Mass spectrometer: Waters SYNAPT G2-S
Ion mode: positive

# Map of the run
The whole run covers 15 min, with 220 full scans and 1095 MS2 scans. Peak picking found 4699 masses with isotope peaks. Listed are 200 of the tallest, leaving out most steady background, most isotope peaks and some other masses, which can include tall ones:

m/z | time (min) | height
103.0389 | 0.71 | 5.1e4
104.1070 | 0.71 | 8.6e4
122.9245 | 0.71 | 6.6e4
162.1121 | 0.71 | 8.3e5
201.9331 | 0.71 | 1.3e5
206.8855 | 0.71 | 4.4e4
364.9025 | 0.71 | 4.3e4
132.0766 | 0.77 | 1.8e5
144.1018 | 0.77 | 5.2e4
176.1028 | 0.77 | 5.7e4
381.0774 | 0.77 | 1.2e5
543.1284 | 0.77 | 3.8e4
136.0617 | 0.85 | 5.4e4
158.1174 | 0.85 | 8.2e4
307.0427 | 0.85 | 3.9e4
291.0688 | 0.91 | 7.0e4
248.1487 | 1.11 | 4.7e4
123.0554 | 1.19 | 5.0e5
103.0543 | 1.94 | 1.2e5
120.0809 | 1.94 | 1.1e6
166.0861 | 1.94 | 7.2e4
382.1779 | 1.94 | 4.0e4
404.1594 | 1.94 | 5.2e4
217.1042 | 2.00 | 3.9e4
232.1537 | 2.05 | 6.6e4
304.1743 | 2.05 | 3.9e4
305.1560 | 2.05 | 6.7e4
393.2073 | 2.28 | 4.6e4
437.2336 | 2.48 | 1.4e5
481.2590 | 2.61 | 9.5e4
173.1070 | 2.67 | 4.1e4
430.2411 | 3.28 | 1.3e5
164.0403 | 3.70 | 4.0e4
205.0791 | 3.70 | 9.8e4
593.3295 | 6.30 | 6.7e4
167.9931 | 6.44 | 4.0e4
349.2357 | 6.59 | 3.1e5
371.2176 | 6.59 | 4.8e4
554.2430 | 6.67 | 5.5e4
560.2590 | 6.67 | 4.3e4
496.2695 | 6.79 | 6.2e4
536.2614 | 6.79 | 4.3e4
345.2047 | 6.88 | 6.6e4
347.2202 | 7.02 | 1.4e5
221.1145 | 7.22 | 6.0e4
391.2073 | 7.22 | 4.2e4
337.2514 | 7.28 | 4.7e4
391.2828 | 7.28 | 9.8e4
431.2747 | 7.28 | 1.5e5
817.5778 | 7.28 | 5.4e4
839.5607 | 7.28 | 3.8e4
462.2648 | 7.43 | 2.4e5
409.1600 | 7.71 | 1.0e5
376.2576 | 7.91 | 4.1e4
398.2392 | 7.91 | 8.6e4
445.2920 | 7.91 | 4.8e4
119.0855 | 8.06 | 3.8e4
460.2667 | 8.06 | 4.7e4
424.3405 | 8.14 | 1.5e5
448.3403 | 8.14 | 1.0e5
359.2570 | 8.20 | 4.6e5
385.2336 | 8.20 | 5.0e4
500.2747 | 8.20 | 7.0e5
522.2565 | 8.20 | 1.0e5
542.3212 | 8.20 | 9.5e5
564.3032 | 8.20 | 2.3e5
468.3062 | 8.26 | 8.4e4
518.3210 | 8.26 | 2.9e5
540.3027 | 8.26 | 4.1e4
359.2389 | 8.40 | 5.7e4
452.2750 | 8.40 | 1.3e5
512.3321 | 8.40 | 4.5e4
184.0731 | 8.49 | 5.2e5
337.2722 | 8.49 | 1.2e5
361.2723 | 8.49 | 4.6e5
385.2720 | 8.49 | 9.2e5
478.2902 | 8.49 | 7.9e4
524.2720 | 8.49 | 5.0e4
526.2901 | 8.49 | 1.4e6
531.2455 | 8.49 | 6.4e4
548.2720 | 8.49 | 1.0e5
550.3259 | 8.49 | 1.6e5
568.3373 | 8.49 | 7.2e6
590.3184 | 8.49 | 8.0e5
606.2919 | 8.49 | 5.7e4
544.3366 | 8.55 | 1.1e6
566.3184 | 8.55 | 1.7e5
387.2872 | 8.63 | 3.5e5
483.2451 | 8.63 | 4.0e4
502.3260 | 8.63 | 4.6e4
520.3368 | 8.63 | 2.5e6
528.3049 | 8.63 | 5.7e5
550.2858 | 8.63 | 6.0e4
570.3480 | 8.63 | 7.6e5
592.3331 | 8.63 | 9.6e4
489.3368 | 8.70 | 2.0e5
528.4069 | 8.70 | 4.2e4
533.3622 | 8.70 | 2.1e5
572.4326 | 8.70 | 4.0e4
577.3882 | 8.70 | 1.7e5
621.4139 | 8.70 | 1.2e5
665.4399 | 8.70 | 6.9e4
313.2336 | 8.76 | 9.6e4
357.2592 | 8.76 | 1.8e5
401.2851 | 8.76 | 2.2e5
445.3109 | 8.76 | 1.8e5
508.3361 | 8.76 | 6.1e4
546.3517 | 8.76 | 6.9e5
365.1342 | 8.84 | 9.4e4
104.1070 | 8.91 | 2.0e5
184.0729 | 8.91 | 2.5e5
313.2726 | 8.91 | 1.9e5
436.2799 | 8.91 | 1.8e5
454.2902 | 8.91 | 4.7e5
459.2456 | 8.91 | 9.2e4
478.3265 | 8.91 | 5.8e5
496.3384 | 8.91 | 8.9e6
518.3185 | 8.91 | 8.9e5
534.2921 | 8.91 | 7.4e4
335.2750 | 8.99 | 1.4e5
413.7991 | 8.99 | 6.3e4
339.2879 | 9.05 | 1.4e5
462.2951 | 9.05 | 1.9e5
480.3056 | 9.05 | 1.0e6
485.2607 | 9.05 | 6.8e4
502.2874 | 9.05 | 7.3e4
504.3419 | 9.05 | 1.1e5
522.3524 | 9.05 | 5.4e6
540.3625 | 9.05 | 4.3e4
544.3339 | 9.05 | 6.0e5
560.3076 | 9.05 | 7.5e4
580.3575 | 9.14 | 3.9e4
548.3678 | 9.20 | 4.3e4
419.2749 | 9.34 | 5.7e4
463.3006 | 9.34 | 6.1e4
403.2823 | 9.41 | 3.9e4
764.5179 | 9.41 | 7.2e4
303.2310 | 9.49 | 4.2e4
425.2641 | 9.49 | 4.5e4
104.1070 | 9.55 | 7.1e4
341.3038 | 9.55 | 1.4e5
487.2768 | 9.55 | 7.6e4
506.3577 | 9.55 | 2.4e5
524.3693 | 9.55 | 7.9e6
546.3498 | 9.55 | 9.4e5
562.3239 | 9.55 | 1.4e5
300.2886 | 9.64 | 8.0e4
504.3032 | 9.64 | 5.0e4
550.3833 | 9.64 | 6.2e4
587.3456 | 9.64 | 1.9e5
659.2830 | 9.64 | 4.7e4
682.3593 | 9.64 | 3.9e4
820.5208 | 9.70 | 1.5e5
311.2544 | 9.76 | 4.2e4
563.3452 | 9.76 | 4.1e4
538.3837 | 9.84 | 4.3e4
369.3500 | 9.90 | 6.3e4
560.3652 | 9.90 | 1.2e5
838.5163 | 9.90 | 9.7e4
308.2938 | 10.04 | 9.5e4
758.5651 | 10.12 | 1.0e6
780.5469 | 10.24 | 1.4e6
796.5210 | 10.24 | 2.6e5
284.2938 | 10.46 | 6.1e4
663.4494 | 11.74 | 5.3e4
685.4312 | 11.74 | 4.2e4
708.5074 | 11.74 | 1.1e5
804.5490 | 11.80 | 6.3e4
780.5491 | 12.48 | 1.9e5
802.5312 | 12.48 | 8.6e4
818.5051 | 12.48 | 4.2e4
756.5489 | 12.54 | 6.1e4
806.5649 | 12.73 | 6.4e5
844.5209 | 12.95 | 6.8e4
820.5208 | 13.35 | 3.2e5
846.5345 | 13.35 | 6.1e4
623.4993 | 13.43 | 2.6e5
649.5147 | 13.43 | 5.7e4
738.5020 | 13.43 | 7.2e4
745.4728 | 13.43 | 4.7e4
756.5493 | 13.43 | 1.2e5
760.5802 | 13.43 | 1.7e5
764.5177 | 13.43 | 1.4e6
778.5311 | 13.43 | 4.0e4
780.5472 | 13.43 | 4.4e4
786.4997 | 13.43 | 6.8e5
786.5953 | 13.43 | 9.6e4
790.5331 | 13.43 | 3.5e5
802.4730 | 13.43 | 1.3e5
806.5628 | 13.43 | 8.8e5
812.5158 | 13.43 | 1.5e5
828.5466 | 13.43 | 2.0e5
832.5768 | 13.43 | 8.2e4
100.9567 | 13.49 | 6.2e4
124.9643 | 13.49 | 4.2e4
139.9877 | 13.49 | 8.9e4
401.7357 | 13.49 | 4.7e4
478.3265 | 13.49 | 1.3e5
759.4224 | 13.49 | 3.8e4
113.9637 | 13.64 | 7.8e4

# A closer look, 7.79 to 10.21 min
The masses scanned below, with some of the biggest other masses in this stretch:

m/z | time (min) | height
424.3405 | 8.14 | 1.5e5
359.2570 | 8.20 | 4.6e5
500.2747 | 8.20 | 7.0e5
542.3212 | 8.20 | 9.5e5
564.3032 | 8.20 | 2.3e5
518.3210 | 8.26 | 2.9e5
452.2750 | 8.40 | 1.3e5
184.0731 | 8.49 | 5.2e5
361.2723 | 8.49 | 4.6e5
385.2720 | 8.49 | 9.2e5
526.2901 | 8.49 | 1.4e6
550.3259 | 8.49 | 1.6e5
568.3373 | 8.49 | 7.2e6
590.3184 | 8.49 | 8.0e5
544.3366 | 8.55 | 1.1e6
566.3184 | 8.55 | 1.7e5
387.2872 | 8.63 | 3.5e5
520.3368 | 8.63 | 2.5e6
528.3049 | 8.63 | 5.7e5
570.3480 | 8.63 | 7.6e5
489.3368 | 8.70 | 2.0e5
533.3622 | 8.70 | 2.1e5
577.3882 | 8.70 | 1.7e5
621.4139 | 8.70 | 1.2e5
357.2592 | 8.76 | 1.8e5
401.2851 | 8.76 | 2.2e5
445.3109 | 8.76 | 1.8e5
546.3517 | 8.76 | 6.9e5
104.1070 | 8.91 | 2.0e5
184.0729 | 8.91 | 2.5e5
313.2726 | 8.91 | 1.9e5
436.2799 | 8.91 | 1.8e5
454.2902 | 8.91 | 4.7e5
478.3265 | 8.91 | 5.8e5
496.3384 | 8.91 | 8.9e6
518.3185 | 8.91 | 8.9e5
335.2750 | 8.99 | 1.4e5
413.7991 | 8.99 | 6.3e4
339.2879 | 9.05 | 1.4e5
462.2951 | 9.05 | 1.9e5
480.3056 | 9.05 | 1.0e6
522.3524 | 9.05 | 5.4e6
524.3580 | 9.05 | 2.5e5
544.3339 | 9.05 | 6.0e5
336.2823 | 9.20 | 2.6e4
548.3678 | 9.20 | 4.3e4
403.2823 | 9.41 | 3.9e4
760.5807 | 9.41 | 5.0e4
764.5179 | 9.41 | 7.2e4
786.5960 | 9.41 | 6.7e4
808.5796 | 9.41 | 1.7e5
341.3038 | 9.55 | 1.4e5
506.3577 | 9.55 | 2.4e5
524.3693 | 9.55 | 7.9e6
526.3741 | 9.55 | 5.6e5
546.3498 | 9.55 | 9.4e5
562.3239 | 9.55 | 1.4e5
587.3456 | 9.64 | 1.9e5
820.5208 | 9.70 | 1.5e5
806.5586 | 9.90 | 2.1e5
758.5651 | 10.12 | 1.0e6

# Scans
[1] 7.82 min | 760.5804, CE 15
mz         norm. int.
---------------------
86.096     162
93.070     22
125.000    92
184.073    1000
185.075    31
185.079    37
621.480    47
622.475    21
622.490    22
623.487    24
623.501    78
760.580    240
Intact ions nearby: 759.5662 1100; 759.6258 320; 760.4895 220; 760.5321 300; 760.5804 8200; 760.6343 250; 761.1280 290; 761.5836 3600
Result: phosphatidylcholine; PC 34:1; C42H82NO8P; [M+H]+.
Assigned peaks:
  m/z 760.580 precursor
  m/z 184.073 C5H15NO4P+
  m/z 125.000 C2H6O4P+
  m/z 86.096 C5H12N+

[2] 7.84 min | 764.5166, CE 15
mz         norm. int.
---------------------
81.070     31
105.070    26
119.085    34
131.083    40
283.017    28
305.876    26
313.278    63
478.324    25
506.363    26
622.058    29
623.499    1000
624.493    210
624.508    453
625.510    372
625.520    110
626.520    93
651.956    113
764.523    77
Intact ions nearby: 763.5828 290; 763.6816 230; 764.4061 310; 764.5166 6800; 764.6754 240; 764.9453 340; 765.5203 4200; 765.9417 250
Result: Fragments are those of a phosphatidylethanolamine. Mass fits PE 38:6, C43H74NO8P, as [M+H]+.
Assigned peaks:
  m/z 764.523 precursor
  m/z 625.520 C41H69O4+

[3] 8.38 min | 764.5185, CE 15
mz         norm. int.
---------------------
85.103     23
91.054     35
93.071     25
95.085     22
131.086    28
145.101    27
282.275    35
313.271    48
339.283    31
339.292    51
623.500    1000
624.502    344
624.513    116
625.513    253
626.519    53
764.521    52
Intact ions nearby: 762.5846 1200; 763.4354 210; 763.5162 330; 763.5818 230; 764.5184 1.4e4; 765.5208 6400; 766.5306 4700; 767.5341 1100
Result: Level 3: PE 38:6 | C43H74NO8P | [M+H]+.
Assigned peaks:
  m/z 764.521 precursor
  m/z 624.513 C37H71NO4P+

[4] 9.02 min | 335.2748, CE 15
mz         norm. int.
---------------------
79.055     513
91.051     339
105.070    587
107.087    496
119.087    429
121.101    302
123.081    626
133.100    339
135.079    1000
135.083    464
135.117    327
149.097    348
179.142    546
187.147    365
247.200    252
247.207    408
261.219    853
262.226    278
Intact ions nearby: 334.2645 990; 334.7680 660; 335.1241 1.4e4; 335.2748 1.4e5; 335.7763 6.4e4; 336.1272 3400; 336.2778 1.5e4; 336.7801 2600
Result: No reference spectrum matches. No confident formula.

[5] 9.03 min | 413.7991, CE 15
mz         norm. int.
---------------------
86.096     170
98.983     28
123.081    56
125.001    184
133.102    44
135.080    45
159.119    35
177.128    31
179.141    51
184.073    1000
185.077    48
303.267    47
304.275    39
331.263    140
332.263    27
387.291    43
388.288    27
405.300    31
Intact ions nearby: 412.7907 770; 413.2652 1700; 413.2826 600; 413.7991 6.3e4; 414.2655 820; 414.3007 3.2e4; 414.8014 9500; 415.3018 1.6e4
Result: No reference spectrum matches. No confident formula.

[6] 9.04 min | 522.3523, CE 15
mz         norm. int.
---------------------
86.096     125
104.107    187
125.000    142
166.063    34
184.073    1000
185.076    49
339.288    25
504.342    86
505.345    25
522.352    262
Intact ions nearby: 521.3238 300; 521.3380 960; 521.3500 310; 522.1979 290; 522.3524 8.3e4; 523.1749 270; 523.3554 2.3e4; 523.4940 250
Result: [M+H]+ of LPC 18:1, C26H52NO7P (rule-based lipid annotation).
Assigned peaks:
  m/z 522.352 precursor
  m/z 504.342 C26H51NO6P+
  m/z 184.073 C5H15NO4P+
  m/z 125.000 C2H6O4P+
  m/z 104.107 C5H14NO+
  m/z 86.096 C5H12N+

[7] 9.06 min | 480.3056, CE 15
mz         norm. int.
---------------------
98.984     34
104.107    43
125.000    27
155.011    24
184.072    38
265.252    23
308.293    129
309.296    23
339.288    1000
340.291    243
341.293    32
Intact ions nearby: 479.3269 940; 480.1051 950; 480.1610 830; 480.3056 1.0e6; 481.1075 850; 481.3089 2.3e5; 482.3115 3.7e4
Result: Fragments are those of a lysophosphatidylethanolamine. Mass fits LPE 18:1, C23H46NO7P, as [M+H]+.
Assigned peaks:
  m/z 339.288 C21H39O3+
  m/z 308.293 C20H38NO+

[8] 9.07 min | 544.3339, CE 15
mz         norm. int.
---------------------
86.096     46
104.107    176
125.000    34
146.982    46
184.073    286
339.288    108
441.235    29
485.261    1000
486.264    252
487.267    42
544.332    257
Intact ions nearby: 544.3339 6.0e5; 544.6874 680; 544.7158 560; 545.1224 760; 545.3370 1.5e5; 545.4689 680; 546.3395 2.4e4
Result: Comes out with scan 6, and together they fit one molecule, C26H52NO7P, as [M+H]+ there and [M+Na]+ here. So this ion is probably C26H52NNaO7P+.

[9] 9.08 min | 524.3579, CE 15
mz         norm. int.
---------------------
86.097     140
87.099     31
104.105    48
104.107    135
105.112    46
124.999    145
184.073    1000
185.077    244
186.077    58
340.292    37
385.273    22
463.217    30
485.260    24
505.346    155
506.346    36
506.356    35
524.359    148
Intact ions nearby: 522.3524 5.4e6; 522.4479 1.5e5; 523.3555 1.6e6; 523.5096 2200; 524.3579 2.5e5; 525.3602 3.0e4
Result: Best ion formula, uncertain: C26H53NO7P+. The selected precursor is its M+2 isotope peak. (p = 0.76)

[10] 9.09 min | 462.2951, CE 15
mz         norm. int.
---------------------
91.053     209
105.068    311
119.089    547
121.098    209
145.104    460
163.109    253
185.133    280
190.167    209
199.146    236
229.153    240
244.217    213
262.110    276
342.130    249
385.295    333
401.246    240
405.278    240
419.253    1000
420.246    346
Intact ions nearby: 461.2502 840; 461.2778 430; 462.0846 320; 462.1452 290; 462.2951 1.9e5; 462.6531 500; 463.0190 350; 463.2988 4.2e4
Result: Ion formula C23H45NO6P+; adduct and structure open. This ion alone may not settle the call.

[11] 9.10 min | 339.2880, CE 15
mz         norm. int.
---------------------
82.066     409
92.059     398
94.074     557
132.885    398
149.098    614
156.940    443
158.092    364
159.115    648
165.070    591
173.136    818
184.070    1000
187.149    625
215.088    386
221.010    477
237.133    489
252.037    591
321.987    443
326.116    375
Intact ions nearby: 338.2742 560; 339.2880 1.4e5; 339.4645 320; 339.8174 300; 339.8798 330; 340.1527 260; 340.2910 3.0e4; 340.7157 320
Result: Elutes with scan 7, which has this ion among its fragments, so it may be a piece broken off in the ion source. Without that clue: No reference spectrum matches. No confident formula.

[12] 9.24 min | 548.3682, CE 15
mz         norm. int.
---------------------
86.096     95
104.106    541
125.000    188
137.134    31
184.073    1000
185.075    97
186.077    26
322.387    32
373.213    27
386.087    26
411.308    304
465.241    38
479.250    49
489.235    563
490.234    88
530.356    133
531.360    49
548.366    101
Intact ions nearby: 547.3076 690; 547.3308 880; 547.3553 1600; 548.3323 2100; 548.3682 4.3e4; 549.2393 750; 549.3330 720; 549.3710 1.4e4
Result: Level 3: LPC 20:2 | C28H54NO7P | [M+H]+.
Assigned peaks:
  m/z 548.366 precursor
  m/z 184.073 C5H15NO4P+
  m/z 125.000 C2H6O4P+
  m/z 104.106 C5H14NO+
  m/z 86.096 C5H12N+

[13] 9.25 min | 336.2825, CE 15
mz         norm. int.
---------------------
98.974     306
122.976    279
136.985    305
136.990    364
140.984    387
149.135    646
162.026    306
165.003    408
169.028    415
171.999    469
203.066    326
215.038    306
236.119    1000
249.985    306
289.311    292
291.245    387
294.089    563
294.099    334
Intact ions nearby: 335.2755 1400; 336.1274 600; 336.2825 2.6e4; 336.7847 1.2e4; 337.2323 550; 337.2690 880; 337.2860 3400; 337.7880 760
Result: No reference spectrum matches. No confident formula.

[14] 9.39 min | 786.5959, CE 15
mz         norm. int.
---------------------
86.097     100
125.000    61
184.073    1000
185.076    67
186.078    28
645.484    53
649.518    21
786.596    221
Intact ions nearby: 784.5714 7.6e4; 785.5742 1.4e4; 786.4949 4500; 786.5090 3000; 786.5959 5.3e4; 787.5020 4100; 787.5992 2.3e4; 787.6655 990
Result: Fragments are those of a phosphatidylcholine. Mass fits PC 36:2, C44H84NO8P, as [M+H]+.
Assigned peaks:
  m/z 786.596 precursor
  m/z 645.484 C36H70O7P+
  m/z 184.073 C5H15NO4P+
  m/z 125.000 C2H6O4P+
  m/z 86.097 C5H12N+

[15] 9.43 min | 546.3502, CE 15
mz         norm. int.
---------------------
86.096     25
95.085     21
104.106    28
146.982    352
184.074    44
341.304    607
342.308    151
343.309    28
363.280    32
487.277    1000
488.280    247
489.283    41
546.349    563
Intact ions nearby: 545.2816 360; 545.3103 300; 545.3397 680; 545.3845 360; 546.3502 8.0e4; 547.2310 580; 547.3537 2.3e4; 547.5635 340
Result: A weak lead: LPC 18:0, C26H54NO7P, [M+Na]+. (p = 0.53).
Assigned peaks:
  m/z 546.349 precursor
  m/z 487.277 C23H45NaO7P+
  m/z 341.304 C21H41O3+
  m/z 146.982 C2H5NaO4P+

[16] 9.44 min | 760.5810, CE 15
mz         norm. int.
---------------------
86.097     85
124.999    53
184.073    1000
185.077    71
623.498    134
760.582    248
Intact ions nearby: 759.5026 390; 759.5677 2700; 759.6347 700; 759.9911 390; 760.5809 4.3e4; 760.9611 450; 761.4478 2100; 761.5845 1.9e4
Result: [M+H]+ of PC 34:1, C42H82NO8P (rule-based lipid annotation).
Assigned peaks:
  m/z 760.582 precursor
  m/z 623.498 C34H72O7P+
  m/z 184.073 C5H15NO4P+
  m/z 124.999 C2H6O4P+
  m/z 86.097 C5H12N+

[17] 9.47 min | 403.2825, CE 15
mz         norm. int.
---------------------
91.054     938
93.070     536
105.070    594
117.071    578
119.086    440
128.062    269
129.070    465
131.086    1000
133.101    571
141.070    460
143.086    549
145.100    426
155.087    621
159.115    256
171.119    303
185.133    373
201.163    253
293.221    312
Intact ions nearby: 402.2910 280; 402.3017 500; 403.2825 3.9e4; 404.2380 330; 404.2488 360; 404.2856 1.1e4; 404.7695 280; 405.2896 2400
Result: Best ion formula, uncertain: C25H39O4+. (p = 0.79).
Assigned peaks:
  m/z 201.163 C15H21+
  m/z 185.133 C14H17+
  m/z 145.100 C11H13+
  m/z 143.086 C11H11+
  m/z 141.070 C11H9+
  m/z 133.101 C10H13+
  m/z 131.086 C10H11+
  m/z 129.070 C10H9+
  m/z 128.062 C10H8+•
  m/z 119.086 C9H11+
  m/z 105.070 C8H9+
  m/z 93.070 C7H9+
  m/z 91.054 C7H7+

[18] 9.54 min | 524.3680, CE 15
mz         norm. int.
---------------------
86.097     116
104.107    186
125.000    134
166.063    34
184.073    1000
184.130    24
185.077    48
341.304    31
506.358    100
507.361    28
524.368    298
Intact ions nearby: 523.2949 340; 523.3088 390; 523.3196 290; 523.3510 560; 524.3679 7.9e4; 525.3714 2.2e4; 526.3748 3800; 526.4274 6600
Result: Elutes with scan 15, and together they fit one molecule, C26H54NO7P, as [M+Na]+ there and [M+H]+ here. Level 3: LPC 18:0 | C26H54NO7P | [M+H]+.
Assigned peaks:
  m/z 524.368 precursor
  m/z 506.358 C26H53NO6P+
  m/z 184.073 C5H15NO4P+
  m/z 125.000 C2H6O4P+
  m/z 104.107 C5H14NO+
  m/z 86.097 C5H12N+

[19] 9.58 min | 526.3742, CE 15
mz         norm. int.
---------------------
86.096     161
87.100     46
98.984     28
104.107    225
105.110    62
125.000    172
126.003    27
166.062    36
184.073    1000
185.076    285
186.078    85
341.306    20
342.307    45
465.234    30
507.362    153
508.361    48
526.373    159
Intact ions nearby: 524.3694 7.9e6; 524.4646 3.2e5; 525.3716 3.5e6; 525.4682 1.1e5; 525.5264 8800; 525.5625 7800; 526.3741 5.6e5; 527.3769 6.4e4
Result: Ion formula C26H55NO7P+; adduct and structure open. The selected precursor is its M+2 isotope peak. (p = 0.93)

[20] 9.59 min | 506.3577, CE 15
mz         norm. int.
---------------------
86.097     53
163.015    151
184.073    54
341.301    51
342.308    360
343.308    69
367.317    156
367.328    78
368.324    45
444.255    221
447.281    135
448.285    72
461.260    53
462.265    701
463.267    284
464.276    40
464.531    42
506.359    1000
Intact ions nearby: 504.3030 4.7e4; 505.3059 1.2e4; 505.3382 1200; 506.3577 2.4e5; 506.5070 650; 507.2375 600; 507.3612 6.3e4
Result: Elutes with scan 18, which has this ion among its fragments, so it may be a piece formed before the scan. Going by this scan only: Best ion formula, uncertain: C26H53NO6P+.

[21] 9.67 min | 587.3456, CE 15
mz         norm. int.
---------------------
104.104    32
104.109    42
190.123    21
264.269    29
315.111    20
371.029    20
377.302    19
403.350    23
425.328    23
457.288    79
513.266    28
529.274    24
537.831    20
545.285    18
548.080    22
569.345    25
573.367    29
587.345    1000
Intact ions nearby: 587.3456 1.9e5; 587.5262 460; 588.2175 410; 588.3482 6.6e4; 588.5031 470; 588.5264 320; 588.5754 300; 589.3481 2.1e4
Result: Best ion formula, uncertain: C31H52N2NaO5S+. A better scan would help confirm this.

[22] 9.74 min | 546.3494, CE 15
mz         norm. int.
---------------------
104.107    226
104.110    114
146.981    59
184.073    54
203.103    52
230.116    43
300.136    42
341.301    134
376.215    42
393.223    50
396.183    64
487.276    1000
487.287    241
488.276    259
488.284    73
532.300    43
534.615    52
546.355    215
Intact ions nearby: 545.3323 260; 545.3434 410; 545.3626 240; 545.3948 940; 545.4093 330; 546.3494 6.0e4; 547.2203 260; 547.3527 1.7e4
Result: Comes out with scan 18, and the two masses fit one molecule, C26H54NO7P, as [M+H]+ there and [M+Na]+ here. So this ion is probably C26H54NNaO7P+.

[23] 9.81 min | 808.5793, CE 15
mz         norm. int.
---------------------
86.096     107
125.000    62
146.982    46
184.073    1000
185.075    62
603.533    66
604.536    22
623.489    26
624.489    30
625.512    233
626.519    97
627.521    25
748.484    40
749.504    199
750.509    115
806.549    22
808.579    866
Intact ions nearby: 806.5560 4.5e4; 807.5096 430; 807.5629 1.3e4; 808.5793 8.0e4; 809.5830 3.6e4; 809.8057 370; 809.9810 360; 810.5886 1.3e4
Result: This mass peaks at the same time as that of scan 14, and the two masses fit one molecule, C44H84NO8P, as [M+H]+ there and [M+Na]+ here. So this ion is probably C44H84NNaO8P+.
Assigned peaks:
  m/z 808.579 precursor
  m/z 750.509 C40H74NNaO8P+
  m/z 146.982 C2H5NaO4P+
  m/z 86.096 C5H12N+

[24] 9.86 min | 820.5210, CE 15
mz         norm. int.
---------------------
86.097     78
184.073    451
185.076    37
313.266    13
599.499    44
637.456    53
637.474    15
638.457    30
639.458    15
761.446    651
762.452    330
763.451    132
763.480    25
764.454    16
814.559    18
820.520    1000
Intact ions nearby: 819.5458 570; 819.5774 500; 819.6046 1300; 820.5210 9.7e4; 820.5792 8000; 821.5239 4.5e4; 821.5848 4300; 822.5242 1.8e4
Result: Best ion formula, uncertain: C42H81KNNaO8P+. This ion alone may not settle the call. (p = 0.68).
Assigned peaks:
  m/z 820.520 precursor
  m/z 761.446 C39H72KNaO8P+
  m/z 599.499 C37H68NaO4+
  m/z 86.097 C5H12N+

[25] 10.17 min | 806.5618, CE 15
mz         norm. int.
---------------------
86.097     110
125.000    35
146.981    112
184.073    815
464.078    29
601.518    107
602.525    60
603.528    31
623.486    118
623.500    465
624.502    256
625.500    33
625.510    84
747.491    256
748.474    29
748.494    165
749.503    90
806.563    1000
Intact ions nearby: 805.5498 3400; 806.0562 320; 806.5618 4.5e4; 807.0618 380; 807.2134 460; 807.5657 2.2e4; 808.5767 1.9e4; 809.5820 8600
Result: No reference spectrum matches. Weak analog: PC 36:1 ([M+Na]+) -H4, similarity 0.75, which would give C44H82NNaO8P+. No confident formula. Precursor loses C3H9N to 747.491.

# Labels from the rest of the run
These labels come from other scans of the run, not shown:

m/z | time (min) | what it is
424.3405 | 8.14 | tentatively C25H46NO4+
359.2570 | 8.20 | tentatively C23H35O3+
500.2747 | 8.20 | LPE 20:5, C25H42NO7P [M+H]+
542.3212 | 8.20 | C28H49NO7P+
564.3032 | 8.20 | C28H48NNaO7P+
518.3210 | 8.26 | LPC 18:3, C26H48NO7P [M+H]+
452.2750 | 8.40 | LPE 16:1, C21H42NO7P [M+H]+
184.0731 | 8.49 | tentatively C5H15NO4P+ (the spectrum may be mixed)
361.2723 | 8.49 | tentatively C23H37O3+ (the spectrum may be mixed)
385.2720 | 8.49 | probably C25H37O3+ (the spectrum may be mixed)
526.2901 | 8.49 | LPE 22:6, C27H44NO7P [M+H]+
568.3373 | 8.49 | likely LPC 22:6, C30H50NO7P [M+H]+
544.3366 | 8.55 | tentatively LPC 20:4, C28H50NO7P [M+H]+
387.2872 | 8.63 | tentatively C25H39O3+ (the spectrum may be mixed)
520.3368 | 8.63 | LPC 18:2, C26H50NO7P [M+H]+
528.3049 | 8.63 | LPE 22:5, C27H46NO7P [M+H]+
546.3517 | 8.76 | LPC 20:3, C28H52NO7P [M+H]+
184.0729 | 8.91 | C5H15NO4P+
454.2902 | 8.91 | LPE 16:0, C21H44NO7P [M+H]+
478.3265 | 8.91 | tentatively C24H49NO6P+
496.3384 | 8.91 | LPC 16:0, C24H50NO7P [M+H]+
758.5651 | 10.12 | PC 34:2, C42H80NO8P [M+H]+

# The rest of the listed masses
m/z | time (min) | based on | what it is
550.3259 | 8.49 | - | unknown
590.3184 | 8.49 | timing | probably [M+Na]+ of the molecule that gives 568.3373 (likely LPC 22:6)
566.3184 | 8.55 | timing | probably [M+Na]+ of the molecule that gives 544.3366 (tentatively LPC 20:4)
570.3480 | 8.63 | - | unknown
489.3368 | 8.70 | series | probably a PEG-type polymer or detergent, one of a series with steps of C2H4O
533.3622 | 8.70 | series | probably a PEG-type polymer or detergent, one of a series with steps of C2H4O
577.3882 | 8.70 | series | probably a PEG-type polymer or detergent, one of a series with steps of C2H4O
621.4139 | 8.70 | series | probably a PEG-type polymer or detergent, one of a series with steps of C2H4O
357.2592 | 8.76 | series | probably a PEG-type polymer or detergent, one of a series with steps of C2H4O
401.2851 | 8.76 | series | probably a PEG-type polymer or detergent, one of a series with steps of C2H4O
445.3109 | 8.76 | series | probably a PEG-type polymer or detergent, one of a series with steps of C2H4O
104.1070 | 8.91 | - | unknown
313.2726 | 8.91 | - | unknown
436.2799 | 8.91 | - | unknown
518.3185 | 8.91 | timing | probably [M+Na]+ of the molecule that gives 496.3384 (LPC 16:0)
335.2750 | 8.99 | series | probably a PEG-type polymer or detergent, one of a series with steps of C2H4O
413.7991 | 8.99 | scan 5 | unknown
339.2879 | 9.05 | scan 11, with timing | probably an in-source fragment of the molecule that gives 480.3056 (LPE 18:1)
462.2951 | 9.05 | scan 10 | probably C23H45NO6P+
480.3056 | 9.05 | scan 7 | LPE 18:1, C23H46NO7P [M+H]+
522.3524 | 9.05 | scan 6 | LPC 18:1, C26H52NO7P [M+H]+
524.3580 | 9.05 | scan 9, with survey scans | probably an isotope peak of 522.3524
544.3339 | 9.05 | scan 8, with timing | probably [M+Na]+ of the molecule that gives 522.3524 (LPC 18:1)
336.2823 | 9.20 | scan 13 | unknown
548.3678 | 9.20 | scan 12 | LPC 20:2, C28H54NO7P [M+H]+
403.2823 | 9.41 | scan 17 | tentatively C25H39O4+
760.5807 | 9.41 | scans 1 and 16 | PC 34:1, C42H82NO8P [M+H]+
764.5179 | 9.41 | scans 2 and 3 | PE 38:6, C43H74NO8P [M+H]+
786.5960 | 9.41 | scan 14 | PC 36:2, C44H84NO8P [M+H]+
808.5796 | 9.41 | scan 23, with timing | probably [M+Na]+ of the molecule that gives 786.5960 (PC 36:2)
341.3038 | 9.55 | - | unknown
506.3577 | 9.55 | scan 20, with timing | C26H53NO6P+, probably an in-source fragment of the molecule that gives 524.3693 (LPC 18:0)
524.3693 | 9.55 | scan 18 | LPC 18:0, C26H54NO7P [M+H]+
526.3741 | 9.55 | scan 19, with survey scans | probably an isotope peak of 524.3693
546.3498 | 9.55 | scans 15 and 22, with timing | probably [M+Na]+ of the molecule that gives 524.3693 (LPC 18:0)
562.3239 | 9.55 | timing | probably [M+K]+ of the molecule that gives 524.3693 (LPC 18:0)
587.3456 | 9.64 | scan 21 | tentatively C31H52N2NaO5S+
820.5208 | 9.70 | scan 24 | tentatively C42H81KNNaO8P+
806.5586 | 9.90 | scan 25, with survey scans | probably an isotope peak of 804.5472

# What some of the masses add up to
- At 8.49 min, 2 masses probably come from one molecule, likely LPC 22:6 (C30H50NO7P): 568.3373 [M+H]+ and 590.3184 [M+Na]+.
- At 8.55 min, 2 masses probably come from one molecule, tentatively LPC 20:4 (C28H50NO7P): 544.3366 [M+H]+ and 566.3184 [M+Na]+.
- At 8.91 min, 2 masses probably come from one molecule, LPC 16:0 (C24H50NO7P): 496.3384 [M+H]+ and 518.3185 [M+Na]+.
- At 9.05 min, 2 masses probably come from one molecule, LPC 18:1 (C26H52NO7P): 522.3524 [M+H]+ and 544.3339 [M+Na]+.
- At 9.05 min, 2 masses probably come from one molecule, LPE 18:1 (C23H46NO7P): 480.3056 [M+H]+ and 339.2879 fragment.
- At 9.41 min, 2 masses probably come from one molecule, PC 36:2 (C44H84NO8P): 786.5960 [M+H]+ and 808.5796 [M+Na]+.
- At 9.55 min, 4 masses probably come from one molecule, LPC 18:0 (C26H54NO7P): 524.3693 [M+H]+, 546.3498 [M+Na]+, 562.3239 [M+K]+ and 506.3577 fragment.